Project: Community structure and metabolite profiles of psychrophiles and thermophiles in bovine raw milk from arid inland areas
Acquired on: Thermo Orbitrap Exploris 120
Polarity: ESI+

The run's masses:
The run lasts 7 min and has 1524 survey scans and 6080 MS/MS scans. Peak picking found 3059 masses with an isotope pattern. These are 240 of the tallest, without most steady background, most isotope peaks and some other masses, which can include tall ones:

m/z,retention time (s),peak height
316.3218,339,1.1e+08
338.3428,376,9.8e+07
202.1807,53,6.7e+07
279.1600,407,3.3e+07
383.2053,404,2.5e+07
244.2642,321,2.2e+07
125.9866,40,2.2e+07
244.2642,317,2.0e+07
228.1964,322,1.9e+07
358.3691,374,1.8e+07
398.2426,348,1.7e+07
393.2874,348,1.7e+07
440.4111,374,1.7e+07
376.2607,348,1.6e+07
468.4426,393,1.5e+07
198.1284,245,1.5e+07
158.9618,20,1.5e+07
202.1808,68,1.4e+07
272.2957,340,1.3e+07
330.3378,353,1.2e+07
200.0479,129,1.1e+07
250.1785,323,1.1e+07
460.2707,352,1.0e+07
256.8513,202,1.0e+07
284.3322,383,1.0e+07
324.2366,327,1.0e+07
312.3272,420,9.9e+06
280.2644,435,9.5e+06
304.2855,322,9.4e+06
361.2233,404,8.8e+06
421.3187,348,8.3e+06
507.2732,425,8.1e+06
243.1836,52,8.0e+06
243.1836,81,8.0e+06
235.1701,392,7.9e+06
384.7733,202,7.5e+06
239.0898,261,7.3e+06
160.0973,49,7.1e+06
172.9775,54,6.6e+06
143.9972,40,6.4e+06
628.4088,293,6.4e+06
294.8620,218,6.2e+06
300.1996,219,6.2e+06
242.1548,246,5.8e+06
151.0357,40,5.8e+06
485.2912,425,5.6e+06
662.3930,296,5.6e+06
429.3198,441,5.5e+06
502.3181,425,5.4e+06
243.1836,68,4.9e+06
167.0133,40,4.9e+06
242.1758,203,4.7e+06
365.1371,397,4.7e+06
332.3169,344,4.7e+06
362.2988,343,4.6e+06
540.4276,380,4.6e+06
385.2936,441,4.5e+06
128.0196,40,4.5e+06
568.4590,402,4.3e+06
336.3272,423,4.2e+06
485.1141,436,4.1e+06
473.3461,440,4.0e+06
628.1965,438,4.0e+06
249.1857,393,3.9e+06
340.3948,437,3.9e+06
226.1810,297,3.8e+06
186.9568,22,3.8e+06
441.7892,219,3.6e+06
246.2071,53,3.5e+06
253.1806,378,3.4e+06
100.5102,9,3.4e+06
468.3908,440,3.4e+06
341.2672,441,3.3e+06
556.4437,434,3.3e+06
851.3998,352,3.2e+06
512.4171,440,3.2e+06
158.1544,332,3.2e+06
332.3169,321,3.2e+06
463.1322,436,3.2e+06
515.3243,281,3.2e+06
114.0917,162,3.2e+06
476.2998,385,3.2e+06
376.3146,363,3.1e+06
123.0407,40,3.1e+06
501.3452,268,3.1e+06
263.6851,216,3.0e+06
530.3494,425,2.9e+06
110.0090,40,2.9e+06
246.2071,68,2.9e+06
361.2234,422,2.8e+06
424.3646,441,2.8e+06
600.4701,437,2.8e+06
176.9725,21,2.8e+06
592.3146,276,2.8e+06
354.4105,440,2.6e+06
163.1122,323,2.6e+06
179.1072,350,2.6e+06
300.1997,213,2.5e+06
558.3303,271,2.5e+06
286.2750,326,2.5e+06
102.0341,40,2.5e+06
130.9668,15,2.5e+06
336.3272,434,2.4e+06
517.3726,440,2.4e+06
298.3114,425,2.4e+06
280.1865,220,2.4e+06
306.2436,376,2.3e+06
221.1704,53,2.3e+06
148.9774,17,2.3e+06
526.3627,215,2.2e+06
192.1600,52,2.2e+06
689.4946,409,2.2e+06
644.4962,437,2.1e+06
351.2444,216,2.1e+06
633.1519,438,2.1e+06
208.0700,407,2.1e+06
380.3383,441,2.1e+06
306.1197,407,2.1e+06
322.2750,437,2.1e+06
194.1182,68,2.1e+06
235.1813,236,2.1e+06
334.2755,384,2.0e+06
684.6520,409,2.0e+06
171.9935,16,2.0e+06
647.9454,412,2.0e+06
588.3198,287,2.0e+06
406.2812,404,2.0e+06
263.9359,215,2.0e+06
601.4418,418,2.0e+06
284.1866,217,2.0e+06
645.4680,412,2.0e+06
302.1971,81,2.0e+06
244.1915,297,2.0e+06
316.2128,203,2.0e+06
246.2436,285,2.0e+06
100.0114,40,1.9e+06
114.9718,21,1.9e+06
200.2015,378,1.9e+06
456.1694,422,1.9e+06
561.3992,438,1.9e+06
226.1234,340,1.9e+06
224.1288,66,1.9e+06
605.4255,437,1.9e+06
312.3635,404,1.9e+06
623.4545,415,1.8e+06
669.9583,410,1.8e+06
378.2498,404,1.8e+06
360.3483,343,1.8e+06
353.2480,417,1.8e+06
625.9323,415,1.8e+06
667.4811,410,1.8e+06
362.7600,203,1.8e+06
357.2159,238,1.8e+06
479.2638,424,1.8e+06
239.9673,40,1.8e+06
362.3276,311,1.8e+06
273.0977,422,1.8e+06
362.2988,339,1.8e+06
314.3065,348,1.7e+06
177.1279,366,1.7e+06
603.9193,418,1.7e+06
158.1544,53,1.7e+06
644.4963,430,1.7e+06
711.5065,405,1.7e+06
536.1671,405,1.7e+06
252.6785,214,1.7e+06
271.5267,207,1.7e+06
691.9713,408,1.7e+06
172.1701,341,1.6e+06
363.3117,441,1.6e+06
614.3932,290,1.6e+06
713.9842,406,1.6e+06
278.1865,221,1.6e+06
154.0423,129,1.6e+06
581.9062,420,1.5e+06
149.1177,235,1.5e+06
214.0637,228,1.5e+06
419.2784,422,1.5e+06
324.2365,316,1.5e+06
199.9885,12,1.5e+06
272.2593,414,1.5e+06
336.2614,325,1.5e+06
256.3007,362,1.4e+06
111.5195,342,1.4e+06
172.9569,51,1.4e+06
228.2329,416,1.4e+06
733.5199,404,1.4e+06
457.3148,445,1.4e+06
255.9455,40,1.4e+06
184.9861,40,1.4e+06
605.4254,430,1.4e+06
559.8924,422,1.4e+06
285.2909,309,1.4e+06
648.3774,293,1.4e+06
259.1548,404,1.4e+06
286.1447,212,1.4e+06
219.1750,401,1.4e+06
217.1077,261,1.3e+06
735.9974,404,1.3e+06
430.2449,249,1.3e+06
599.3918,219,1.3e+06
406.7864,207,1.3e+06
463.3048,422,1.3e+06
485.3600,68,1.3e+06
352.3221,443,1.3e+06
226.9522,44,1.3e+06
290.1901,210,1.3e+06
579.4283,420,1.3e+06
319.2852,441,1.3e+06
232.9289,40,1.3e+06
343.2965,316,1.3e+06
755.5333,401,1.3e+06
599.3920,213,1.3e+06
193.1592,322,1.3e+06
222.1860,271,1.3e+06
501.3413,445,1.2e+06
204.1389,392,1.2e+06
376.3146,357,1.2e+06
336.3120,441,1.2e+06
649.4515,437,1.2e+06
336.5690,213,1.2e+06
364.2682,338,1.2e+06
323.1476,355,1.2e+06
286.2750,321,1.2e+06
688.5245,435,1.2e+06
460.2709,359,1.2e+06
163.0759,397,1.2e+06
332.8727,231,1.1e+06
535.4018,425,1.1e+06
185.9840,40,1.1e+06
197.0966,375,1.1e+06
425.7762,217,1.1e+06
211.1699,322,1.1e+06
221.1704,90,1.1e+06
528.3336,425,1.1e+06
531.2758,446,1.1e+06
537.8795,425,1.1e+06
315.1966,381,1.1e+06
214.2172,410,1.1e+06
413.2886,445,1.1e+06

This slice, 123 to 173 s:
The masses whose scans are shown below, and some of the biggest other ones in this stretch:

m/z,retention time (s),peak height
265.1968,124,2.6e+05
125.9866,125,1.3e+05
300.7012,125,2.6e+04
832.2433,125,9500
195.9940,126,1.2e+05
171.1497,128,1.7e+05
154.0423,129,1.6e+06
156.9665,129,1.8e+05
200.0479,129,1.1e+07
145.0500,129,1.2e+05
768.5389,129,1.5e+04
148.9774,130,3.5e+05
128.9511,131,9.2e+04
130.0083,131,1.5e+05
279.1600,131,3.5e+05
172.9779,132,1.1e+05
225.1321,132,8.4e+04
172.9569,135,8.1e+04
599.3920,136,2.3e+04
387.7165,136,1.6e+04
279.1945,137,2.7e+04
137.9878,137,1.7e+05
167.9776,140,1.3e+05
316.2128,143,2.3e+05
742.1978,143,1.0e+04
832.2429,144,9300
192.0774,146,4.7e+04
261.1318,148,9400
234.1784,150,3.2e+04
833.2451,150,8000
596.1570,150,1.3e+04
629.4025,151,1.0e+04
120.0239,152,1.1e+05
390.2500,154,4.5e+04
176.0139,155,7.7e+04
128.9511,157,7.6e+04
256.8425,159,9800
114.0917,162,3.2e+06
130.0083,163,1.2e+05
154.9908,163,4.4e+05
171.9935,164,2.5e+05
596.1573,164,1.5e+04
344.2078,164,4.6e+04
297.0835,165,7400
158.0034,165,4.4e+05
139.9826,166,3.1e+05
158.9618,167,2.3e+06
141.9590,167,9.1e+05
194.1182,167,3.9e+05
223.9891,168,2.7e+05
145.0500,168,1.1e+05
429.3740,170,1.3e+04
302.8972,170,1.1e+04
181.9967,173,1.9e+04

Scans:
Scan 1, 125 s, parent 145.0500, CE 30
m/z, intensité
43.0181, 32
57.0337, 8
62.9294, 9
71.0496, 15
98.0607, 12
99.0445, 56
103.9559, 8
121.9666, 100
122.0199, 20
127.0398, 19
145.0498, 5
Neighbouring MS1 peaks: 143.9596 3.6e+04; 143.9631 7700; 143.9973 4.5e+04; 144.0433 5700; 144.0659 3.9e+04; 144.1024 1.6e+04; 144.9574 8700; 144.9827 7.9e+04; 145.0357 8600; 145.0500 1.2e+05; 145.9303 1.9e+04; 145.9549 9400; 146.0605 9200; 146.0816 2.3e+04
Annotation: The ion is C6H9O4+. Much of the strong signal is not assigned to this ion.

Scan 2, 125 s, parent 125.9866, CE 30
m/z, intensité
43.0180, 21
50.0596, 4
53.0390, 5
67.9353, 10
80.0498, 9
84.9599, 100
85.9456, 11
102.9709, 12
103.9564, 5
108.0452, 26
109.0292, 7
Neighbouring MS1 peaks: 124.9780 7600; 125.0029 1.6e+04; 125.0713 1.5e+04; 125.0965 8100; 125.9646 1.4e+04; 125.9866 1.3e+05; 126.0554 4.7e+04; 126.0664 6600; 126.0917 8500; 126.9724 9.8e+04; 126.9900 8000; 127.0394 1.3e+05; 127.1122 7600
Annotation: Reads as inorganic or metal-containing ion.

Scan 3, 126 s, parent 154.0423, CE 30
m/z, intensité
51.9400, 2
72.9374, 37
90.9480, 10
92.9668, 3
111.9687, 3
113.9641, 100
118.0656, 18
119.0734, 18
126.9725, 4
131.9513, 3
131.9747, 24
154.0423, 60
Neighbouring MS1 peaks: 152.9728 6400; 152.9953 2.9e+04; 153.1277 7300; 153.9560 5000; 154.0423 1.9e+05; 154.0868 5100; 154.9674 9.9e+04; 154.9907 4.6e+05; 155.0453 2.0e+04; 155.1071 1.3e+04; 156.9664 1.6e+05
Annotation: The ion is C8H9ClN+. May be an in-source fragment. Much of the strong signal is not assigned to this ion.

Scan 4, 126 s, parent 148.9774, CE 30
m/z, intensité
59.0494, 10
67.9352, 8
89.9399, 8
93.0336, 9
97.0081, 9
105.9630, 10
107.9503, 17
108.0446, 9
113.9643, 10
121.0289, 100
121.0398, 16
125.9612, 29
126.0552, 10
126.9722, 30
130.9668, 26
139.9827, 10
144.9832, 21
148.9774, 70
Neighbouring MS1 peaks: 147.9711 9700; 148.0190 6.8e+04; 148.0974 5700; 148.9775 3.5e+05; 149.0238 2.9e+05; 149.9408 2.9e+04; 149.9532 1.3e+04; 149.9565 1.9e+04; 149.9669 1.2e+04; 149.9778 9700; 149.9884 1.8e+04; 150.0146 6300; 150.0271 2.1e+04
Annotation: Probably not a sample metabolite as such: iron adduct ion, FeC3H6N2Na+. A better scan would help confirm this.

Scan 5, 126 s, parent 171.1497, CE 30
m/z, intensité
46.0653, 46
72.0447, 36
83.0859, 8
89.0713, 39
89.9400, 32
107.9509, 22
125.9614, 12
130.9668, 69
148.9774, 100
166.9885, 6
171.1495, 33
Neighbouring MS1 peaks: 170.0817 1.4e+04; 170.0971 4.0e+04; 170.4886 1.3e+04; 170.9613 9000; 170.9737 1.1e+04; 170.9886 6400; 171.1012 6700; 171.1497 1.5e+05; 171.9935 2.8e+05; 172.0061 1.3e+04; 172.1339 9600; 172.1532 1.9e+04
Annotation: Tentative composition C9H19N2O+. Much of the strong signal is not assigned to this ion.

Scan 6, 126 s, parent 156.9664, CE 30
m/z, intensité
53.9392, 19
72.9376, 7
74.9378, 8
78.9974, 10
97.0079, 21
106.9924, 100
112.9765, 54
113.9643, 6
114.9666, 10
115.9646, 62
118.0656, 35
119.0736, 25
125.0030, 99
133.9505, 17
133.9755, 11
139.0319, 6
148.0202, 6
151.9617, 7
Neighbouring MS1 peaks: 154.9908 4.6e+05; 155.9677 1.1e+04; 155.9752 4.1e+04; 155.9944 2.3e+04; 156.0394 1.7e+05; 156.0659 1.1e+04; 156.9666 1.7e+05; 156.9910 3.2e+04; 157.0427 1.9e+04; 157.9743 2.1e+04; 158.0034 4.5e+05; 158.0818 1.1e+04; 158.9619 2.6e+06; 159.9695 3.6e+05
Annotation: Reads as inorganic or metal-containing ion. A better scan would help confirm this.

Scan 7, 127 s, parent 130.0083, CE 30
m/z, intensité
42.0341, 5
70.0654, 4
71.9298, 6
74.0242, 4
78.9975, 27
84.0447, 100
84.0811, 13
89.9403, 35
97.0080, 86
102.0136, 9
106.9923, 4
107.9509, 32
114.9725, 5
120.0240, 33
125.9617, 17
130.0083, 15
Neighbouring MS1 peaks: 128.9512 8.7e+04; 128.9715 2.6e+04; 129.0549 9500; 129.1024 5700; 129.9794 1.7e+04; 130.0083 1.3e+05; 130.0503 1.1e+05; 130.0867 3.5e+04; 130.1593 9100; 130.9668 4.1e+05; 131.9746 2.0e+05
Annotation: Formula: undetermined. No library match. The spectrum may be mixed.

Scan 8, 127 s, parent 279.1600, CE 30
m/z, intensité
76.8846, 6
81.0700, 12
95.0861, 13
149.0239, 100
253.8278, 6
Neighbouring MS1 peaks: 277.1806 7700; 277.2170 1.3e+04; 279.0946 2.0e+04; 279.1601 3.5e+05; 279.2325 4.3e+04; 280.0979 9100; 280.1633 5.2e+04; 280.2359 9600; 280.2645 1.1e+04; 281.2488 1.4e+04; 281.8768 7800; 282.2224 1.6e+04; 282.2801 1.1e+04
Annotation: C16H23O4+; most likely C16H22O4 as [M+H]+. No structure assigned. Class: Benzene and substituted derivatives.
Peak assignments:
  81.0700 C6H9+
  95.0861 C7H11+
  149.0239 C8H5O3+

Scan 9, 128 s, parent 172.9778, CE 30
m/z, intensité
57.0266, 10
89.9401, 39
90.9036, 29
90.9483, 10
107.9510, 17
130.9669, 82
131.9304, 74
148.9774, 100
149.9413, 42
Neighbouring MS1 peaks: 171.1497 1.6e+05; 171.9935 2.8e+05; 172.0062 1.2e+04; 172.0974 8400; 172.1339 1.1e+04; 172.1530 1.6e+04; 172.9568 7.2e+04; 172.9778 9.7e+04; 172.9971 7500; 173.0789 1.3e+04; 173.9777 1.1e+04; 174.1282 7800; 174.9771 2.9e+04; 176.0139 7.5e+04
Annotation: Reads as inorganic or metal-containing ion.

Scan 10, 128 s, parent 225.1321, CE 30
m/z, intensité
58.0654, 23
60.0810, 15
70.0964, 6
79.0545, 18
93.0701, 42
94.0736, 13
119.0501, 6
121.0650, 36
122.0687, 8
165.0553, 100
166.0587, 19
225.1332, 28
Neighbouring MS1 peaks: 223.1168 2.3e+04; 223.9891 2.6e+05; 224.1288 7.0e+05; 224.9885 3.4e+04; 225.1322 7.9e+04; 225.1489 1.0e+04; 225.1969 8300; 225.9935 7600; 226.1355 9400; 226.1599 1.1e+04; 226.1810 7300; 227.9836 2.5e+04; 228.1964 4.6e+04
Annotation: The ion is C12H18NO3+. The selected precursor is its M+1 isotope peak.

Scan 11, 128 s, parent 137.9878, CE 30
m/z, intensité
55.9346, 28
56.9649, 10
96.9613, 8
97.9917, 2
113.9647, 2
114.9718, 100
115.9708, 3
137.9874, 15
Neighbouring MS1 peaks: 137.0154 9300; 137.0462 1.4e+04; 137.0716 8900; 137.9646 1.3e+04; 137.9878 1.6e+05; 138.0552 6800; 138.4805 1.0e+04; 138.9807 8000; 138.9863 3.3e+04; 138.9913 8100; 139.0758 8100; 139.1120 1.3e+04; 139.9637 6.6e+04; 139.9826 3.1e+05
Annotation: Reads as inorganic or metal-containing ion.

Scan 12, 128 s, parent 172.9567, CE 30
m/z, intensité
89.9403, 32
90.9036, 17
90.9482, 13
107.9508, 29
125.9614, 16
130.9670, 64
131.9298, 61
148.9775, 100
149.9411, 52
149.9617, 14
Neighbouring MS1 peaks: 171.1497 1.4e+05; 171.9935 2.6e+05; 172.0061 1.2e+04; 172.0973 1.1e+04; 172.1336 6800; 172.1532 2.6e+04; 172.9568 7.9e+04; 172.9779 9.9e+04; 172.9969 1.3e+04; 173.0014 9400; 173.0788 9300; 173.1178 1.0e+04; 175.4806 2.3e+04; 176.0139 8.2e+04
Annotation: Reads as inorganic or metal-containing ion. The spectrum may be mixed.

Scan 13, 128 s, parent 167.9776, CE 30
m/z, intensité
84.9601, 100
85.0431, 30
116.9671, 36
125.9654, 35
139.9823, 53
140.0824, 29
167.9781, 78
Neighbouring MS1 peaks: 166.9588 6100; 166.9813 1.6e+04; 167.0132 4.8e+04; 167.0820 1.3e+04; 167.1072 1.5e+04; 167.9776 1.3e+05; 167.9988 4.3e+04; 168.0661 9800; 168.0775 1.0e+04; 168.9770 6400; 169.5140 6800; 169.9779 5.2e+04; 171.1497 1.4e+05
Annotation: Reads as inorganic or metal-containing ion.

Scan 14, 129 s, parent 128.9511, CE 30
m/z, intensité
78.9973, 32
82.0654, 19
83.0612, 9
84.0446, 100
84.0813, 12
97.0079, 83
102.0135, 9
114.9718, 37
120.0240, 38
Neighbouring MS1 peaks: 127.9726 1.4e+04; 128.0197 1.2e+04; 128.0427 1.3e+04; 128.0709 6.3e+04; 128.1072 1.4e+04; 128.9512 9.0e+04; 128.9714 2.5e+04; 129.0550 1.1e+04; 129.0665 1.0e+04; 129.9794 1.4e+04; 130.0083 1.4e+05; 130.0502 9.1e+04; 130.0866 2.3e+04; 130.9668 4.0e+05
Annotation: Formula: undetermined. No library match.

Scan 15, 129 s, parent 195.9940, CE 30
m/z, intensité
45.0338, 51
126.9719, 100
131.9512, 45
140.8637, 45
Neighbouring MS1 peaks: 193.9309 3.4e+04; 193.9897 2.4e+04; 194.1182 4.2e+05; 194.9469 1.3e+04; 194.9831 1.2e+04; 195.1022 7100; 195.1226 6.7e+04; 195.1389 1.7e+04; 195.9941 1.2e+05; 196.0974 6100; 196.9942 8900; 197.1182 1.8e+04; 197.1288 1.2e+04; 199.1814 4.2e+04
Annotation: Reads as inorganic or metal-containing ion.

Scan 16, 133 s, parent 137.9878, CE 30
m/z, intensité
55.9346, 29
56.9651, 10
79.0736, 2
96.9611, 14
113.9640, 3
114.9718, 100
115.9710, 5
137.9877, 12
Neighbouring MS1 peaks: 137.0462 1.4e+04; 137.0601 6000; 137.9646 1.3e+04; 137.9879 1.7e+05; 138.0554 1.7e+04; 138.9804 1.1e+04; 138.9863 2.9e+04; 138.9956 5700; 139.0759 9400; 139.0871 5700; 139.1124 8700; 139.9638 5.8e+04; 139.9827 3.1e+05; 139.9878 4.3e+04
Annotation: Reads as inorganic or metal-containing ion.

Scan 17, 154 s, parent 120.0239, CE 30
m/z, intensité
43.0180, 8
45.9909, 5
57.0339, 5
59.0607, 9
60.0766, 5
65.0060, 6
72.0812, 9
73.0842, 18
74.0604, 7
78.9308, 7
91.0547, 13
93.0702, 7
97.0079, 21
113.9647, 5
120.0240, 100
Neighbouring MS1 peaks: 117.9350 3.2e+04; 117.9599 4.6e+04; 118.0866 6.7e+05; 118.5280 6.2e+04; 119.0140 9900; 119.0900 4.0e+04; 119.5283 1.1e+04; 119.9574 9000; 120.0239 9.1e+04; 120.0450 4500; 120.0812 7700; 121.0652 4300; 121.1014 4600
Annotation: By mass alone: 57.0339 C3H5O+, 43.0180 C2H3O+. Formula: undetermined. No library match.

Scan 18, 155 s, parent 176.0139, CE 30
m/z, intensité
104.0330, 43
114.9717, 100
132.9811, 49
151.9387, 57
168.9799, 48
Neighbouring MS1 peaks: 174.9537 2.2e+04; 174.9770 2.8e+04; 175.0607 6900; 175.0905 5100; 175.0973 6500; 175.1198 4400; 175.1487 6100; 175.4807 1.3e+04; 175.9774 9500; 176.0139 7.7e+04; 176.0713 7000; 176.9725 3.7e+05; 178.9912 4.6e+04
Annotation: Reads as inorganic or metal-containing ion.

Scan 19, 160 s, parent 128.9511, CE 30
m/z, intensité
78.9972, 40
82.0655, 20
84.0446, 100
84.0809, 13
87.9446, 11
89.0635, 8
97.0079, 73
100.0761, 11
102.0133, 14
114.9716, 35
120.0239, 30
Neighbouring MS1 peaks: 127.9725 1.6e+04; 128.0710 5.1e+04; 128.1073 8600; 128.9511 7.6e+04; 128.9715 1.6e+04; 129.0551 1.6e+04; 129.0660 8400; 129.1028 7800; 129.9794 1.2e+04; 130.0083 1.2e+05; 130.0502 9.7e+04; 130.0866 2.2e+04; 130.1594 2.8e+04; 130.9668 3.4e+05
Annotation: Formula: undetermined. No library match.

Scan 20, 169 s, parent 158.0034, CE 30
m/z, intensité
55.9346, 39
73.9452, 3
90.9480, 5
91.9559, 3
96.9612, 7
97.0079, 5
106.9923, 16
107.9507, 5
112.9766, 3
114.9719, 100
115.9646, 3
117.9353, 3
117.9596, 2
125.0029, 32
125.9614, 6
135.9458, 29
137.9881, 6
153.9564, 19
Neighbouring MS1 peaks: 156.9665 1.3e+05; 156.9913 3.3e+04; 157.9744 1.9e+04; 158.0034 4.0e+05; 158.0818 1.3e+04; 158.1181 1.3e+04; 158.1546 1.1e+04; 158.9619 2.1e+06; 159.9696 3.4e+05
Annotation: Reads as inorganic or metal-containing ion.

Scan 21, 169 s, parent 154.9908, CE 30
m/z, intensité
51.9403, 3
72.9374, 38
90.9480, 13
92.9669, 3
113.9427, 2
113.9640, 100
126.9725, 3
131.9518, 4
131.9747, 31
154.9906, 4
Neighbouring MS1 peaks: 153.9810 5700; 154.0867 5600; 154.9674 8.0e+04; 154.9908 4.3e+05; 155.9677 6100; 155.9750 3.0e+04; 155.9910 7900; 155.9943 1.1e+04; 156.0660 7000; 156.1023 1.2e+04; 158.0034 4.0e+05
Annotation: Reads as inorganic or metal-containing ion.

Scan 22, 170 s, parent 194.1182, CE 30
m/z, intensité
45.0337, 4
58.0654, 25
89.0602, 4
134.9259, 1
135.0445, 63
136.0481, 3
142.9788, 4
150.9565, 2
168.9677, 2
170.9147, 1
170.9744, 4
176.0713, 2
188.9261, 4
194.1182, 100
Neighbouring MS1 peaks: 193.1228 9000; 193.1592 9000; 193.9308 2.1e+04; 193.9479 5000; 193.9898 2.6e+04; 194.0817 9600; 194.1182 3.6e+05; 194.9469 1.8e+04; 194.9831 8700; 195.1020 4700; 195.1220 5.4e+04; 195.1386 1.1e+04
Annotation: Tentatively (4-carboxyphenyl)methyl-trimethylazanium, C[N+](C)(C)Cc1ccc(C(=O)O)cc1 (C11H16NO2, [M]+).
Candidates for C11H16NO2 [M]+, with the chance of each:
  (4-carboxyphenyl)methyl-trimethylazanium, C[N+](C)(C)Cc1ccc(C(=O)O)cc1, p=55%
  (3-carboxyphenyl)methyl-trimethylazanium, C[N+](C)(C)Cc1cccc(C(=O)O)c1, p=6%
  other, p=39%
Peak assignments:
  45.0337 C2H5O+
  58.0654 C3H8N+
  135.0445 C8H7O2+ (C3H9N lost)
  194.1182 C11H16NO2+ (precursor)

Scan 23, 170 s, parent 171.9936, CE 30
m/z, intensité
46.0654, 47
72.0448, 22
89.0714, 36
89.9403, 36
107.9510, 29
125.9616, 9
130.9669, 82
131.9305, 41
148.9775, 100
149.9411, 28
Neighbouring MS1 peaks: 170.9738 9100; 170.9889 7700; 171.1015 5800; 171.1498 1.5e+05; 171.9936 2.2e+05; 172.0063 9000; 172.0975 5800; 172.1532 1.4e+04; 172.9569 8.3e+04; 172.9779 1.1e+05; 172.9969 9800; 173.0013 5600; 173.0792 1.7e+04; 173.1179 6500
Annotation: Reads as inorganic or metal-containing ion.

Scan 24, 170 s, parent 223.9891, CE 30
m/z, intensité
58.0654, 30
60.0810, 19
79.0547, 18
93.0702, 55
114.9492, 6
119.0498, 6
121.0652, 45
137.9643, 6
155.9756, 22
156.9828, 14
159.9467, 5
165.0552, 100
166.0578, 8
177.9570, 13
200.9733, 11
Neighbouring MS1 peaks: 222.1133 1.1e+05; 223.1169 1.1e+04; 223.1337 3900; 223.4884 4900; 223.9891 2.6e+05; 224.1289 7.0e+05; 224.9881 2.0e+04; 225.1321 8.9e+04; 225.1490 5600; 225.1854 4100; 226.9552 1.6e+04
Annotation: Formula: undetermined. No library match. The spectrum may be mixed.

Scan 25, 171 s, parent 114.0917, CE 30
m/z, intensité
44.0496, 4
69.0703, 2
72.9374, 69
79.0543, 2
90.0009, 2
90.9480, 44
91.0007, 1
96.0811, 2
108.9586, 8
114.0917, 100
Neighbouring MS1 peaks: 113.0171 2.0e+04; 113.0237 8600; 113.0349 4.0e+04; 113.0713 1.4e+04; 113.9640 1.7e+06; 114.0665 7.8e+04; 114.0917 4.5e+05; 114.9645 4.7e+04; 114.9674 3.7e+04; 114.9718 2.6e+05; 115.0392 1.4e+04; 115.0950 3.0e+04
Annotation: Tentative composition C6H12NO+. The spectrum may be mixed.

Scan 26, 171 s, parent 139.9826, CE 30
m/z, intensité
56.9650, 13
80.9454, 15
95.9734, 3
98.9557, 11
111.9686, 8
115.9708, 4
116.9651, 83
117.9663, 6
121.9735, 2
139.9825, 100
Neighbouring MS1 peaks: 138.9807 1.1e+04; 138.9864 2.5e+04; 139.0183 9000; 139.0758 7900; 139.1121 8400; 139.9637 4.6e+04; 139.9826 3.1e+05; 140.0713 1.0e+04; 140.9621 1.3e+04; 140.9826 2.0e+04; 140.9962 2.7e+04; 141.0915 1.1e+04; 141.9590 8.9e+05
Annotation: Reads as inorganic or metal-containing ion.

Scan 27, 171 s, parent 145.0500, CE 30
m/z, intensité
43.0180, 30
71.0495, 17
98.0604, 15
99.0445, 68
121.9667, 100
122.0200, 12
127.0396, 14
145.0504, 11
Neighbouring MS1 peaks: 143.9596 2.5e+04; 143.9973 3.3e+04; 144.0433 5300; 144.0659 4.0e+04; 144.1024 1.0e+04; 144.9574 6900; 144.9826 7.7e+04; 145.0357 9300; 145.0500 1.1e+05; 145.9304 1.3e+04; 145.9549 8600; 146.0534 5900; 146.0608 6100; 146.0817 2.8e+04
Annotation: The ion is C6H9O4+.
Peak assignments:
  43.0180 C2H3O+
  71.0495 C4H7O+ (C2H2O3 lost)
  99.0445 C5H7O2+ (CH2O2 lost)
  127.0396 C6H7O3+ (H2O lost)
  145.0504 C6H9O4+ (precursor)

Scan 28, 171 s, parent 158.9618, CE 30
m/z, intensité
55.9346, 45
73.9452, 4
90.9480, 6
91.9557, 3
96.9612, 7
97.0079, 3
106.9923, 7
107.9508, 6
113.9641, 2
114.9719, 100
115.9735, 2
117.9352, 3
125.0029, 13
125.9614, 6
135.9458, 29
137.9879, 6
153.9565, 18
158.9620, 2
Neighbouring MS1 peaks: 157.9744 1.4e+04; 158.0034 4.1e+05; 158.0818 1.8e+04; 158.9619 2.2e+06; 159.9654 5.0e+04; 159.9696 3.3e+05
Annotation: Reads as salt cluster ion.

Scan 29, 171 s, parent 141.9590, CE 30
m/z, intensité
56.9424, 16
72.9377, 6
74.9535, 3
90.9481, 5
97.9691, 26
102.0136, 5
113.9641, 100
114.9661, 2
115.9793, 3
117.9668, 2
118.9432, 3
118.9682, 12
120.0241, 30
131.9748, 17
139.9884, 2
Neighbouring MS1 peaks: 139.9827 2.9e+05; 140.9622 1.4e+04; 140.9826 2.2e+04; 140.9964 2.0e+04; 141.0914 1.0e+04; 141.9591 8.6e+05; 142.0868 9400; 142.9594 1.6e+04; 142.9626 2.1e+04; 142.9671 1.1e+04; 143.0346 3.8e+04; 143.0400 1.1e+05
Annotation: Reads as inorganic or metal-containing ion.

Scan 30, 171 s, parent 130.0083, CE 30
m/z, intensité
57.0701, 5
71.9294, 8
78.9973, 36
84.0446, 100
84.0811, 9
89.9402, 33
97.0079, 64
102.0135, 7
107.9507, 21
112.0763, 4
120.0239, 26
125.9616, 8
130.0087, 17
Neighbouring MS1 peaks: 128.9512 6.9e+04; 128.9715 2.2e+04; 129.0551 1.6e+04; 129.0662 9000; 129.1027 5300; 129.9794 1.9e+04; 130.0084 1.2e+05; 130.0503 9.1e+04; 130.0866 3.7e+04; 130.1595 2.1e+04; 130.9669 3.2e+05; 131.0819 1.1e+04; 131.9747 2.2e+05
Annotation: Probably not a sample metabolite as such: aluminium adduct ion, AlC3H5NO3+. The spectrum may be mixed.

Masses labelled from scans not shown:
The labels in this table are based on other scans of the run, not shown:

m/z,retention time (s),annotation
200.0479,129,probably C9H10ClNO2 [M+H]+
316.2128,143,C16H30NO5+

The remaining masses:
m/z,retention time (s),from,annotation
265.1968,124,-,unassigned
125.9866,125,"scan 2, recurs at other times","probably an inorganic or metal-containing ion (perhaps background, or a peak's tail)"
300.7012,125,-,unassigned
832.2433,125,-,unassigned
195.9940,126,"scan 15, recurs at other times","probably an inorganic or metal-containing ion (perhaps background, or a peak's tail)"
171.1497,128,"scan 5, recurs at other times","tentatively C9H19N2O+ (the spectrum may be mixed) (perhaps background, or a peak's tail)"
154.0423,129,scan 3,probably C8H9ClN+ (the spectrum may be mixed)
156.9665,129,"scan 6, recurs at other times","probably an inorganic or metal-containing ion (perhaps background, or a peak's tail)"
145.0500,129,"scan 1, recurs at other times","probably C6H9O4+ (the spectrum may be mixed) (perhaps background, or a peak's tail)"
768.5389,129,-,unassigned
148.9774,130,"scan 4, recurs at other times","probably an iron adduct ion (perhaps background, or a peak's tail)"
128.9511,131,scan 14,unassigned
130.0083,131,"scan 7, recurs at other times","unassigned (perhaps background, or a peak's tail)"
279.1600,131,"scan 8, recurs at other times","probably C16H22O4 [M+H]+ (perhaps background, or a peak's tail)"
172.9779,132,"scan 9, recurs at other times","probably an inorganic or metal-containing ion (perhaps background, or a peak's tail)"
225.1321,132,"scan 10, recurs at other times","perhaps an isotope peak of C12H18NO3+ (perhaps background, or a peak's tail)"
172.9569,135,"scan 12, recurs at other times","probably an inorganic or metal-containing ion (perhaps background, or a peak's tail)"
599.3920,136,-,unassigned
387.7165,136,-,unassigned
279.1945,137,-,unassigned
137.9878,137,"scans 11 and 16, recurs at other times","probably an inorganic or metal-containing ion (perhaps background, or a peak's tail)"
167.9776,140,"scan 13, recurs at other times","probably an inorganic or metal-containing ion (perhaps background, or a peak's tail)"
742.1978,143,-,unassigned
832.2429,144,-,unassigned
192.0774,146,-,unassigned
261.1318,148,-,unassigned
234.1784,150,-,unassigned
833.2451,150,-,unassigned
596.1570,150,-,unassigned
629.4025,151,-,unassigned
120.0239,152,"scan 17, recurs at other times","unassigned (perhaps background, or a peak's tail)"
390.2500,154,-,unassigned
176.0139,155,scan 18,probably an inorganic or metal-containing ion
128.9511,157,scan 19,unassigned
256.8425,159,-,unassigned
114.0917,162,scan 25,tentatively C6H12NO+ (the spectrum may be mixed)
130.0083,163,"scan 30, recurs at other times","probably an aluminium adduct ion (perhaps background, or a peak's tail)"
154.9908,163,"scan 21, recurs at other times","probably an inorganic or metal-containing ion (perhaps background, or a peak's tail)"
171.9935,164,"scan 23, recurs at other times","probably an inorganic or metal-containing ion (perhaps background, or a peak's tail)"
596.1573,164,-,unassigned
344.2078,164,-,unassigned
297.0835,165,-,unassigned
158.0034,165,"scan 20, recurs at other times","probably an inorganic or metal-containing ion (perhaps background, or a peak's tail)"
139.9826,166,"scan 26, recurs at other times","probably an inorganic or metal-containing ion (perhaps background, or a peak's tail)"
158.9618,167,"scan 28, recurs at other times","probably a salt cluster ion (perhaps background, or a peak's tail)"
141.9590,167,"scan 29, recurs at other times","probably an inorganic or metal-containing ion (perhaps background, or a peak's tail)"
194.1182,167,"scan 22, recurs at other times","tentatively (4-carboxyphenyl)methyl-trimethylazanium, C11H16NO2 [M]+, usually a lab contaminant (perhaps background, or a peak's tail)"
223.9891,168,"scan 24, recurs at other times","unassigned (perhaps background, or a peak's tail)"
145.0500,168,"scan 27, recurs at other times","C6H9O4+ (perhaps background, or a peak's tail)"
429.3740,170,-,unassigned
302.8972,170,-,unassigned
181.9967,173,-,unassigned